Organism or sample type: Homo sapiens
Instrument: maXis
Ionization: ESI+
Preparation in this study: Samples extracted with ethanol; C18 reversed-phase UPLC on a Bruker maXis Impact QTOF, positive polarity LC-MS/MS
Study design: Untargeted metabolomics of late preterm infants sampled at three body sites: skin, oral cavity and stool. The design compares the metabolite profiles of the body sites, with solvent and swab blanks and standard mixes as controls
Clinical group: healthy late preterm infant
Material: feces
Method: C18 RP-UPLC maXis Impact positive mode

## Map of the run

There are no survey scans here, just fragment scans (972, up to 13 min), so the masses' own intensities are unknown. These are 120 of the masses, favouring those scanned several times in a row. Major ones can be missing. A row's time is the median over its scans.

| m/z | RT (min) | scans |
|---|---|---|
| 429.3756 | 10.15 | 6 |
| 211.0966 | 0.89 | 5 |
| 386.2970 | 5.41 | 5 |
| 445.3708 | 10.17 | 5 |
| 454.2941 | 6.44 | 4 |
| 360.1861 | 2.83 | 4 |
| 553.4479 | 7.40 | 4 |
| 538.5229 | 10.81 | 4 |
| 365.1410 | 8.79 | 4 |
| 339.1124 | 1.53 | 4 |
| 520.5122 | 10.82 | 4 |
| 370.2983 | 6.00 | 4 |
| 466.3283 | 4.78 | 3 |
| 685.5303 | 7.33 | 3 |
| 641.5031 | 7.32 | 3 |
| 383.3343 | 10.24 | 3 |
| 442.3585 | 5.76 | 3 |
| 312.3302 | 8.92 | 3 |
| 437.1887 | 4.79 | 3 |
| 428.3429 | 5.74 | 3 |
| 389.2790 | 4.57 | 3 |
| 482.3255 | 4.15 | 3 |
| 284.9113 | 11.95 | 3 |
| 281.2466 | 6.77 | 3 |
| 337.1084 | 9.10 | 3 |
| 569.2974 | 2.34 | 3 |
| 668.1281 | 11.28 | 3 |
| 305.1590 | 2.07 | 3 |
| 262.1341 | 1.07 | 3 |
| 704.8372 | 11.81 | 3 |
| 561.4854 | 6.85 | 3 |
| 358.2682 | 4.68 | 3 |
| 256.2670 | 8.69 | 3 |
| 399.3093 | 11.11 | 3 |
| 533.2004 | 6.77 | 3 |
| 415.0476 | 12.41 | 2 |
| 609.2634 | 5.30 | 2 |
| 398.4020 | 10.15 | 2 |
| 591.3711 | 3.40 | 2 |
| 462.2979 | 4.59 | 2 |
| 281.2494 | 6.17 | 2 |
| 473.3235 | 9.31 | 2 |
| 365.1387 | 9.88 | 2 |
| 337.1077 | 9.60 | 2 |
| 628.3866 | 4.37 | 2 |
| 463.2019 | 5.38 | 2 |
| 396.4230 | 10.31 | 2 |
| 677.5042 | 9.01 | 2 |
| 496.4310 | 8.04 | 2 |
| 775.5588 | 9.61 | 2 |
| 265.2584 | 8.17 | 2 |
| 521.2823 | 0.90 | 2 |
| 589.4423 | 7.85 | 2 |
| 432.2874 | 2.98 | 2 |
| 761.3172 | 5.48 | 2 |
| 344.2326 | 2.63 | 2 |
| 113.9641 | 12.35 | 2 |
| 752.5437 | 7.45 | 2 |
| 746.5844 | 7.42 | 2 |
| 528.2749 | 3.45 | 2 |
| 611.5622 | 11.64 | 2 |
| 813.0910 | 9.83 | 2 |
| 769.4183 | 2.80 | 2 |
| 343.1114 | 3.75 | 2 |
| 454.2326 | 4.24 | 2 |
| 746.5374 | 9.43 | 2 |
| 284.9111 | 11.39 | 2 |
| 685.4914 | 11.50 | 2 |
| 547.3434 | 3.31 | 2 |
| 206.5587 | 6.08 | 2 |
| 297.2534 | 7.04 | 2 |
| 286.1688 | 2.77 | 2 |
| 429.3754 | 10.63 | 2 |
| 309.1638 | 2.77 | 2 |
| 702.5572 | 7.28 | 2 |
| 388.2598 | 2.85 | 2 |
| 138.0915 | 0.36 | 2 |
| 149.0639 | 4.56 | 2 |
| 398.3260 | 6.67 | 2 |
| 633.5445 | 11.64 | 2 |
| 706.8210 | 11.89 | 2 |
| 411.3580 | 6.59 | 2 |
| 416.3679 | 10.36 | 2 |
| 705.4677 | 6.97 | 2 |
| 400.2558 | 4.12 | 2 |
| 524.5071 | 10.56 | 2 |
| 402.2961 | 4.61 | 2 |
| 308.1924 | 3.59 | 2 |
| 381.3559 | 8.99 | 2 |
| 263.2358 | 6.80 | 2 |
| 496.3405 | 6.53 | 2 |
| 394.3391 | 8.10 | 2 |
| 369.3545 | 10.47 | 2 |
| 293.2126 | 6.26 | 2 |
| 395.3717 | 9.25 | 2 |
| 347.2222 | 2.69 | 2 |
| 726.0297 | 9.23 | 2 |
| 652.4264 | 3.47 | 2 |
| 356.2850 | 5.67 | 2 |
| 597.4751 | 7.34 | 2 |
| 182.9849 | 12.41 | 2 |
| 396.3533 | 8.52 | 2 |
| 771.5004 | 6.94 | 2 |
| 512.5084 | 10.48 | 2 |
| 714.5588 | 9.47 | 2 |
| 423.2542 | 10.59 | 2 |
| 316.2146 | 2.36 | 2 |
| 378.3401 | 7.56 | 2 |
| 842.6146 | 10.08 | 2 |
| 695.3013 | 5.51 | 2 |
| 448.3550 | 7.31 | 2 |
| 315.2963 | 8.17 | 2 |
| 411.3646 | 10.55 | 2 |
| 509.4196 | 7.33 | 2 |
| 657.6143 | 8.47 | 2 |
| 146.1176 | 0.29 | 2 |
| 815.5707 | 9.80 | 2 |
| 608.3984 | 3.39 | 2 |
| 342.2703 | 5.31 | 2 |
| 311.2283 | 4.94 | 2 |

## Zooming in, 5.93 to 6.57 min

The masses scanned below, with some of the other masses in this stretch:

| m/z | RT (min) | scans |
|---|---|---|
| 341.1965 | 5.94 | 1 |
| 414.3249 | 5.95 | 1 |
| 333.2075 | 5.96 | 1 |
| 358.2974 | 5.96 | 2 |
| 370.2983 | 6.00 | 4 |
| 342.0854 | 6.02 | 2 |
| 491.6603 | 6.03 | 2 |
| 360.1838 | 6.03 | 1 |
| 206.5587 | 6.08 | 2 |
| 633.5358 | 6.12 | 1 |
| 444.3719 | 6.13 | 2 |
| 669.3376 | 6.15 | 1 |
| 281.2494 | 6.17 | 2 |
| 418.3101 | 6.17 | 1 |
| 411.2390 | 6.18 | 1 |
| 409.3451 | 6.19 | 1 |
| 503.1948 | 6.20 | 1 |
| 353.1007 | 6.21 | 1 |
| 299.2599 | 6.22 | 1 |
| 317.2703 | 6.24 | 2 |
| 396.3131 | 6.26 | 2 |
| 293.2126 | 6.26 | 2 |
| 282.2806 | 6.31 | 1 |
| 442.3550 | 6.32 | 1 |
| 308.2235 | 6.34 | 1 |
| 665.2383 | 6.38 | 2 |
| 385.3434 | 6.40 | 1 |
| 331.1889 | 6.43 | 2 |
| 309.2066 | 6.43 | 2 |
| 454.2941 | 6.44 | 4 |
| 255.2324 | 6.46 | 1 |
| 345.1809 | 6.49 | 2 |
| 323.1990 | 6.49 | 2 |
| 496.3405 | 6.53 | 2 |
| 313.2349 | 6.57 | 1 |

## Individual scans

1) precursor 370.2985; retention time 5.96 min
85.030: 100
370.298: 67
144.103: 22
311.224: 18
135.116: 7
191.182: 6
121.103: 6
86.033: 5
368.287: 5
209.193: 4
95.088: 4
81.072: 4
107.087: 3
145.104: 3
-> Ion formula C21H40NO4+; adduct and structure open. A better scan would help confirm this.
Fragment ions:
85.030 C4H5O2+
95.088 C7H11+
121.103 C9H13+
135.116 C10H15+
144.103 C7H14NO2+
191.182 C14H23+
209.193 C14H25O+
311.224 C18H31O4+
370.298 C21H40NO4+ (precursor)

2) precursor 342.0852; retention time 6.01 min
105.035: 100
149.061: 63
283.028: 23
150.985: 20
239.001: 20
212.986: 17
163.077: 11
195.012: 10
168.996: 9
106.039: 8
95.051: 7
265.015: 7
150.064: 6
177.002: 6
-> Tentative formulas, best first: C13H17N3O6P+ 0.21. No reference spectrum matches.

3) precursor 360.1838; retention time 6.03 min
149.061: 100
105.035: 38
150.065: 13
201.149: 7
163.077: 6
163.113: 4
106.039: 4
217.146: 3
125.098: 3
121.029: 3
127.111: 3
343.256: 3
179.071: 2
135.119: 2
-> Tentative composition C20H26NO5+.
Fragment ions:
105.035 C7H5O+
149.061 C9H9O2+
163.077 C10H11O2+
201.149 C11H21O3+

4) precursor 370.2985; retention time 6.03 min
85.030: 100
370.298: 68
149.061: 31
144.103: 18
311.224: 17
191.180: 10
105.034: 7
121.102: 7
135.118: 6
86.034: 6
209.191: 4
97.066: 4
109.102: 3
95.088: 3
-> Ion formula C21H40NO4+; adduct and structure open. A better scan would help confirm this.
Fragment ions:
85.030 C4H5O2+
105.034 C7H5O+
121.102 C9H13+
135.118 C10H15+
144.103 C7H14NO2+
149.061 C9H9O2+
191.180 C14H23+
209.191 C14H25O+
311.224 C18H31O4+
370.298 C21H40NO4+ (precursor)

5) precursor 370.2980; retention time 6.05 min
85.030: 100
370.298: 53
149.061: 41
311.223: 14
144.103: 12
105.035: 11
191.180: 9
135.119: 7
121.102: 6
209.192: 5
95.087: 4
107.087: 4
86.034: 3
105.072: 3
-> CAR 14:1, C21H39NO4, [M+H]+; acylcarnitine by its class-specific fragments.
Fragment ions:
85.030 C4H5O2+
95.087 C7H11+
105.035 C7H5O+
121.102 C9H13+
135.119 C10H15+
144.103 C7H14NO2+
149.061 C9H9O2+
191.180 C14H23+
209.192 C14H25O+
311.223 C18H31O4+
370.298 C21H40NO4+ (precursor)

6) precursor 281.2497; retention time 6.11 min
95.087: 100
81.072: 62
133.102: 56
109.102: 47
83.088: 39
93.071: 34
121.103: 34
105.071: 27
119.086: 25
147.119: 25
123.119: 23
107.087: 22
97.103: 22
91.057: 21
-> Tentative composition C18H33O2+.
Fragment ions:
81.072 C6H9+
93.071 C7H9+
95.087 C7H11+
97.103 C7H13+
105.071 C8H9+
107.087 C8H11+
109.102 C8H13+
119.086 C9H11+
121.103 C9H13+
123.119 C9H15+
133.102 C10H13+
147.119 C11H15+

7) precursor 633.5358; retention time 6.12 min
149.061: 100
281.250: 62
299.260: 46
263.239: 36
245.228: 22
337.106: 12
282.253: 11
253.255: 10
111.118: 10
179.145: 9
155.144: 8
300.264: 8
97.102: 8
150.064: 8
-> Tentative composition C36H73O8+. A better scan would help confirm this.
Fragment ions:
97.102 C7H13+
111.118 C8H15+
149.061 C9H9O2+
155.144 C10H19O+
179.145 C12H19O+
245.228 C18H29+
253.255 C17H33O+
263.239 C18H31O+
281.250 C18H33O2+
299.260 C18H35O3+

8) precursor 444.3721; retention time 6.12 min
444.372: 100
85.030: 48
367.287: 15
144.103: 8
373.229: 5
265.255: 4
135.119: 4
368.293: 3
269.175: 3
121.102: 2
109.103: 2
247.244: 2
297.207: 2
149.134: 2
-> A weak lead: CAR 18:0;O, C25H49NO5, [M+H]+. A better scan would help confirm this.
Fragment ions:
85.030 C4H5O2+
109.103 C8H13+
121.102 C9H13+
135.119 C10H15+
144.103 C7H14NO2+
149.134 C11H17+
265.255 C18H33O+
367.287 C22H39O4+
444.372 C25H50NO5+ (precursor)

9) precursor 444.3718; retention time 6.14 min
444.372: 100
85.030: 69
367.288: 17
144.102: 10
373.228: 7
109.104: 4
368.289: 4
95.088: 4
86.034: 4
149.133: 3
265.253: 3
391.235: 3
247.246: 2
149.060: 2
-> acylcarnitine; CAR 18:0;O; C25H49NO5; [M+H]+. The places of the oxygens and of any double bond are not determined.
Fragment ions:
85.030 C4H5O2+
144.102 C7H14NO2+
149.133 C11H17+
265.253 C18H33O+
367.288 C22H39O4+
444.372 C25H50NO5+ (precursor)

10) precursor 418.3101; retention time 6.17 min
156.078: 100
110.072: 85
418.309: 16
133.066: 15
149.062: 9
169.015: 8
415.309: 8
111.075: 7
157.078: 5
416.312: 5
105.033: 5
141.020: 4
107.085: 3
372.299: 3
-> C24H40N3O3+; most likely C24H39N3O3 as [M+H]+. No structure assigned.
Fragment ions:
105.033 C7H5O+
110.072 C5H8N3+
133.066 C9H9O+
149.062 C9H9O2+
156.078 C6H10N3O2+
157.078 C10H9N2+
418.309 C24H40N3O3+ (precursor)

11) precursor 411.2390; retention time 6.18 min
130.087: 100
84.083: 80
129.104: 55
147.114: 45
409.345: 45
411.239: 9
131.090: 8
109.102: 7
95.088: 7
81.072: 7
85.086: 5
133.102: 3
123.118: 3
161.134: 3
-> By mass alone: 109.102 C8H13+, 84.083 C5H10N+, 81.072 C6H9+. Possible markers: 84.083 (lysine or pipecolate immonium). No confident formula. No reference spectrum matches.

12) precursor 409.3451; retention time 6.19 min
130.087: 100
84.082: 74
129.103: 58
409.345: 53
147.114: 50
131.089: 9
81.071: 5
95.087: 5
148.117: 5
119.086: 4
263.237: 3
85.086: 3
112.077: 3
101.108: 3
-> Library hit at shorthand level: FA 18:2 amide of lysine | C24H44N2O3 | [M+H]+.
Fragment ions:
81.071 C6H9+
84.082 C5H10N+
95.087 C7H11+
101.108 C5H13N2+
112.077 C6H10NO+
119.086 C9H11+
129.103 C6H13N2O+
130.087 C6H12NO2+
147.114 C6H15N2O2+
409.345 C24H45N2O3+ (precursor)

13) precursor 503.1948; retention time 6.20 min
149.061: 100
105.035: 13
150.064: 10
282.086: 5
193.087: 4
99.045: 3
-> C26H31O10+; most likely C26H30O10 as [M+H]+. No structure assigned.
Chance of each structure for C26H30O10 [M+H]+:
O=C(CCC(=O)OCCOCCOC(=O)c1ccccc1)OCCOCCOC(=O)c1ccccc1 (in silico): 0.22
something else: 0.78
Fragment ions:
105.035 C7H5O+
149.061 C9H9O2+

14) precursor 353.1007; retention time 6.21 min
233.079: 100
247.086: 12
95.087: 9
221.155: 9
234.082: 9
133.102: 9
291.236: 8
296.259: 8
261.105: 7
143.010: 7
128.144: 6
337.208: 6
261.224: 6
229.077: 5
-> C18H18NaO6+; most likely C18H18O6 as [M+Na]+. No structure assigned. A better scan would help confirm this.
Chance of each structure for C18H18O6 [M+Na]+:
O=C(OCCOCCOC(=O)c1ccccc1O)c1ccccc1 (in silico): 0.18
something else: 0.82
Fragment ions:
95.087 C7H11+
133.102 C10H13+
143.010 C7H4NaO2+

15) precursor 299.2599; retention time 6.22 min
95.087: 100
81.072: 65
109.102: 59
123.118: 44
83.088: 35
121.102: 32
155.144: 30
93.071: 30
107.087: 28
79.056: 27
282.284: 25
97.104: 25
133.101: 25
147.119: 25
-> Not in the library, but it fragments like FA 18:2;O offset by +2.0157 = +H2. 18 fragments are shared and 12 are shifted. So [M+H]+ of C18H34O3. The formula is firmer than the structure.
Fragment ions:
79.056 C6H7+
81.072 C6H9+
83.088 C6H11+
93.071 C7H9+
95.087 C7H11+
97.104 C7H13+
107.087 C8H11+
109.102 C8H13+
121.102 C9H13+
123.118 C9H15+
133.101 C10H13+
147.119 C11H15+
155.144 C10H19O+

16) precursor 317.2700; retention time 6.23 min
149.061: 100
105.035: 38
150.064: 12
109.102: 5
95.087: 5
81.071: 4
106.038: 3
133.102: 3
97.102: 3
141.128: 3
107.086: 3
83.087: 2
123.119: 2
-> C18H37O4+; most likely C18H36O4 as [M+H]+. No structure assigned.

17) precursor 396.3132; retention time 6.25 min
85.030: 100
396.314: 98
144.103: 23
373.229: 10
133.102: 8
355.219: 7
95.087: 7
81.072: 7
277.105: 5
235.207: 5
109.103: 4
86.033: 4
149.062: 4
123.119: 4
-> acylcarnitine; CAR 16:2; C23H41NO4; [M+H]+. The chain is known only by its carbons and double bonds.
Fragment ions:
81.072 C6H9+
85.030 C4H5O2+
95.087 C7H11+
109.103 C8H13+
133.102 C10H13+
144.103 C7H14NO2+
235.207 C16H27O+
396.314 C23H42NO4+ (precursor)

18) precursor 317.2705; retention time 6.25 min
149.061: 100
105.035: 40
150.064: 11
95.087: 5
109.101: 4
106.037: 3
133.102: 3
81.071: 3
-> C18H37O4+; most likely C18H36O4 as [M+H]+. No structure assigned.

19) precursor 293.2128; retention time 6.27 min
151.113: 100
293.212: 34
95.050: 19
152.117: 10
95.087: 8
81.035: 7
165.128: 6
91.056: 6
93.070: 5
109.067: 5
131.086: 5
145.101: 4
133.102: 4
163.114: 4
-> Ion formula C18H29O3+; adduct and structure open.
Fragment ions:
81.035 C5H5O+
91.056 C7H7+
93.070 C7H9+
95.050 C6H7O+
95.087 C7H11+
109.067 C7H9O+
131.086 C10H11+
145.101 C11H13+
151.113 C10H15O+
165.128 C11H17O+
293.212 C18H29O3+ (precursor)

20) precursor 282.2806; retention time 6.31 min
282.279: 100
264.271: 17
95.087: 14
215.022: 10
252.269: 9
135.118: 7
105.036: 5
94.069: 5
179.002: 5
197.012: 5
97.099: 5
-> Ion formula C18H36NO+; adduct and structure open.
Fragment ions:
95.087 C7H11+
135.118 C10H15+
252.269 C17H34N+
264.271 C18H34N+
282.279 C18H36NO+ (precursor)

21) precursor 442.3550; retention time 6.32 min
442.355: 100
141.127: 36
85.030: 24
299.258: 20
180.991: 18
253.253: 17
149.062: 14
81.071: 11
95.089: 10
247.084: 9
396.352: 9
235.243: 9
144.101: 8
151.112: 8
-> acylcarnitine; CAR 18:1;O; C25H47NO5; [M+H]+. The places of the oxygens and of any double bond are not determined.
Fragment ions:
81.071 C6H9+
85.030 C4H5O2+
141.127 C9H17O+
149.062 C9H9O2+
151.112 C10H15O+
235.243 C17H31+
253.253 C17H33O+
299.258 C18H35O3+
396.352 C24H46NO3+
442.355 C25H48NO5+ (precursor)

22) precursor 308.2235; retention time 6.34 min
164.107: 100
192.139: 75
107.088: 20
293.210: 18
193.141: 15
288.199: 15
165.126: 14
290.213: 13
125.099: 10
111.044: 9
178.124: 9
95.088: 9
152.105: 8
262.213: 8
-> Ion formula C18H30NO3+; adduct and structure open.
Fragment ions:
107.088 C8H11+
111.044 C6H7O2+
164.107 C10H14NO+
178.124 C11H16NO+
192.139 C12H18NO+
290.213 C18H28NO2+

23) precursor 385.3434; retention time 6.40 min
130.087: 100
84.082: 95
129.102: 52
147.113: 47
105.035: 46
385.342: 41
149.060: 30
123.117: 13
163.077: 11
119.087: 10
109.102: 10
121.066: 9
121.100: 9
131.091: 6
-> [M+H]+ of C22H44N2O3; probably Lys-C16:0, CCCCCCCCCCCCCCCC(=O)NC(CCCCN)C(=O)O or a near isomer.
Fragment ions:
84.082 C5H10N+
105.035 C7H5O+
109.102 C8H13+
119.087 C9H11+
121.066 C8H9O+
121.100 C9H13+
123.117 C9H15+
129.102 C6H13N2O+
130.087 C6H12NO2+
147.113 C6H15N2O2+
149.060 C9H9O2+
163.077 C10H11O2+
385.342 C22H45N2O3+ (precursor)

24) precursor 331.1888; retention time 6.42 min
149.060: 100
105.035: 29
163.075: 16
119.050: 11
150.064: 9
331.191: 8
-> [M+Na]+ of C18H28O4; best candidate, uncertain: 2-(2-heptoxyethoxy)ethyl benzoate, CCCCCCCOCCOCCOC(=O)c1ccccc1.
Chance of each structure for C18H28O4 [M+Na]+:
2-(2-heptoxyethoxy)ethyl benzoate, CCCCCCCOCCOCCOC(=O)c1ccccc1: 0.58
something else: 0.42
Fragment ions:
105.035 C7H5O+
119.050 C8H7O+
149.060 C9H9O2+
331.191 C18H28NaO4+ (precursor)

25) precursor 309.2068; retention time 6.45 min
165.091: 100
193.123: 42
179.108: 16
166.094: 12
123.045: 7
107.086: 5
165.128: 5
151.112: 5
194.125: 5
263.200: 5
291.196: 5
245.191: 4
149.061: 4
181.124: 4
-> Appears at about the same time as scan 24, and together they fit one molecule, C18H28O4, as [M+Na]+ there and [M+H]+ here. The ion is then C18H29O4+.
Fragment ions:
107.086 C8H11+
123.045 C7H7O2+
149.061 C9H9O2+
151.112 C10H15O+
165.091 C10H13O2+
165.128 C11H17O+
179.108 C11H15O2+
193.123 C12H17O2+
245.191 C17H25O+
263.200 C17H27O2+
291.196 C18H27O3+

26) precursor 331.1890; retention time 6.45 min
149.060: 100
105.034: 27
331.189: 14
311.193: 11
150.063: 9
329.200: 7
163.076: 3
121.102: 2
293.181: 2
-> [M+Na]+ of C18H28O4; best candidate, uncertain: 2-(2-heptoxyethoxy)ethyl benzoate, CCCCCCCOCCOCCOC(=O)c1ccccc1.
Chance of each structure for C18H28O4 [M+Na]+:
2-(2-heptoxyethoxy)ethyl benzoate, CCCCCCCOCCOCCOC(=O)c1ccccc1: 0.57
something else: 0.43
Fragment ions:
105.034 C7H5O+
331.189 C18H28NaO4+ (precursor)

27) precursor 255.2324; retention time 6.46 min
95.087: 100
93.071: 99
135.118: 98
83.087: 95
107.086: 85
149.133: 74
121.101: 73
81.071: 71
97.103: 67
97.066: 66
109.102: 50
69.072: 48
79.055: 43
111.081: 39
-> Ion formula C16H31O2+; adduct and structure open.
Fragment ions:
69.072 C5H9+
79.055 C6H7+
81.071 C6H9+
83.087 C6H11+
93.071 C7H9+
95.087 C7H11+
97.066 C6H9O+
97.103 C7H13+
107.086 C8H11+
109.102 C8H13+
111.081 C7H11O+
121.101 C9H13+
135.118 C10H15+

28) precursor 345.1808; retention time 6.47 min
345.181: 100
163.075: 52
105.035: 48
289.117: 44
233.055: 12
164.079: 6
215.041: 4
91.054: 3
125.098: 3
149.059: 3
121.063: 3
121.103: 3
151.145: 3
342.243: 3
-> C15H31NaO5P+; most likely C15H31O5P as [M+Na]+. No structure assigned. Class: Organic phosphonic acids and derivatives. A better scan would help confirm this.
Chance of each structure for C15H31O5P [M+Na]+:
butyl 3-dibutoxyphosphorylpropanoate, CCCCOC(=O)CCP(=O)(OCCCC)OCCCC: 0.33
butyl 2-dibutoxyphosphorylpropanoate, CCCCOC(=O)C(C)P(=O)(OCCCC)OCCCC: 0.05
something else: 0.62
Fragment ions:
105.035 C7H5O+
121.063 C6H10NaO+
121.103 C9H13+
125.098 C8H13O+
233.055 C7H15NaO5P+
289.117 C11H23NaO5P+
345.181 C15H31NaO5P+ (precursor)

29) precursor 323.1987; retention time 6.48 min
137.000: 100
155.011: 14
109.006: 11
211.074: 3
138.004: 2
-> Elutes with scan 28, and together they fit one molecule, C15H31O5P, as [M+Na]+ there and [M+H]+ here. That would make the ion C15H32O5P+.
Chance of each structure for C15H31O5P [M+H]+:
butyl 3-dibutoxyphosphorylpropanoate, CCCCOC(=O)CCP(=O)(OCCCC)OCCCC: 0.49
something else: 0.51
Fragment ions:
109.006 C2H6O3P+
137.000 C3H6O4P+
155.011 C3H8O5P+

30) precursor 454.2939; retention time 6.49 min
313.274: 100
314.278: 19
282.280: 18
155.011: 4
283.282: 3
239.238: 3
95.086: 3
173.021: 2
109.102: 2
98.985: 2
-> LPE 16:0, C21H44NO7P, [M+H]+; lysophosphatidylethanolamine by its class-specific fragments. The spectrum gives chain length, not branching or attachment site.
Fragment ions:
155.011 C3H8O5P+
282.280 C18H36NO+
313.274 C19H37O3+

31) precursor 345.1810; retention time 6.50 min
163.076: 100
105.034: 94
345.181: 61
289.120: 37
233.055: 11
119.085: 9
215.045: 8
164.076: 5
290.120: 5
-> C15H31NaO5P+; most likely C15H31O5P as [M+Na]+. No structure assigned. Class: Organic phosphonic acids and derivatives. A better scan would help confirm this.
Chance of each structure for C15H31O5P [M+Na]+:
butyl 3-dibutoxyphosphorylpropanoate, CCCCOC(=O)CCP(=O)(OCCCC)OCCCC: 0.33
butyl 2-dibutoxyphosphorylpropanoate, CCCCOC(=O)C(C)P(=O)(OCCCC)OCCCC: 0.05
something else: 0.62
Fragment ions:
105.034 C7H5O+
215.045 C7H13NaO4P+
233.055 C7H15NaO5P+
289.120 C11H23NaO5P+
345.181 C15H31NaO5P+ (precursor)

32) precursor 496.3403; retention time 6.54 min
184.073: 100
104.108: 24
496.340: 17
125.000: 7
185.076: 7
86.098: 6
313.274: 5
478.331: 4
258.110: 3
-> [M+H]+ of LPC 16:0, C24H50NO7P (rule-based lipid annotation).
Fragment ions:
86.098 C5H12N+
104.108 C5H14NO+
125.000 C2H6O4P+
184.073 C5H15NO4P+
313.274 C19H37O3+
496.340 C24H51NO7P+ (precursor)

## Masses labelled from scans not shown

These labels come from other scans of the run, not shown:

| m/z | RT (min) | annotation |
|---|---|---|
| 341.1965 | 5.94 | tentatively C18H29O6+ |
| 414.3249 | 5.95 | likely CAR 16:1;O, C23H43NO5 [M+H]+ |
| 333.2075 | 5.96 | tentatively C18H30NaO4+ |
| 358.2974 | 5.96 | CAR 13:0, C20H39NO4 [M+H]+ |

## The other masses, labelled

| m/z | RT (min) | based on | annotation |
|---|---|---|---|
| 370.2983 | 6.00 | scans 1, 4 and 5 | CAR 14:1, C21H39NO4 [M+H]+ |
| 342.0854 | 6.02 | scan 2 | no label |
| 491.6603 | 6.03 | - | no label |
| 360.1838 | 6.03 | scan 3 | tentatively C20H26NO5+ |
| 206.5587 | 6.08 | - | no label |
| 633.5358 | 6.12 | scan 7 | tentatively C36H73O8+ |
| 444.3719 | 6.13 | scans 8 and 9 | CAR 18:0;O, C25H49NO5 [M+H]+ |
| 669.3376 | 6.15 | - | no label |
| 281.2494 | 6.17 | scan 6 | tentatively C18H33O2+ |
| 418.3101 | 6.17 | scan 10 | probably C24H39N3O3 [M+H]+ |
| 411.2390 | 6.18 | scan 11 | no label |
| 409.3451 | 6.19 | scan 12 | putatively FA 18:2 amide of lysine, C24H44N2O3 [M+H]+ |
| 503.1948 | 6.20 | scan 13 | probably C26H30O10 [M+H]+ |
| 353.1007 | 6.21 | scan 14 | probably C18H18O6 [M+Na]+ |
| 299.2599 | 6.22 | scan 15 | probably C18H34O3 [M+H]+ |
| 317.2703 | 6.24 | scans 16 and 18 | probably C18H36O4 [M+H]+ |
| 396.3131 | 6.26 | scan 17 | CAR 16:2, C23H41NO4 [M+H]+ |
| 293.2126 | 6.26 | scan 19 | C18H29O3+ |
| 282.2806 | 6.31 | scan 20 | C18H36NO+ |
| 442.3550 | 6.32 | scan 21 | CAR 18:1;O, C25H47NO5 [M+H]+ |
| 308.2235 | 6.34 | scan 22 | C18H30NO3+ |
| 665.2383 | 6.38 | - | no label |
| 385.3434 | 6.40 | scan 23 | likely Lys-C16:0 or an isomer, C22H44N2O3 [M+H]+ |
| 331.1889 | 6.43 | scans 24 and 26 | tentatively 2-(2-heptoxyethoxy)ethyl benzoate, C18H28O4 [M+Na]+, usually a lab contaminant |
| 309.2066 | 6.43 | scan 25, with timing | probably [M+H]+ of the molecule that gives 331.1889 (tentatively 2-(2-heptoxyethoxy)ethyl benzoate), usually a lab contaminant |
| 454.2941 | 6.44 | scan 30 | LPE 16:0, C21H44NO7P [M+H]+ |
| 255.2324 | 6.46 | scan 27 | C16H31O2+ |
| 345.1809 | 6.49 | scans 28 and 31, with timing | probably [M+Na]+ of the molecule that gives 323.1990 (C15H31O5P) |
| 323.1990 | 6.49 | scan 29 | probably C15H31O5P [M+H]+ |
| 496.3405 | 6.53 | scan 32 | LPC 16:0, C24H50NO7P [M+H]+ |
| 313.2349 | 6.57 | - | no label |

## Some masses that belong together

- At 6.43 min, 2 masses probably come from one molecule, tentatively 2-(2-heptoxyethoxy)ethyl benzoate (C18H28O4), usually a lab contaminant: 331.1889 [M+Na]+ and 309.2066 [M+H]+.
- At 6.49 min, 2 masses probably come from one molecule, C15H31O5P: 323.1990 [M+H]+ and 345.1809 [M+Na]+.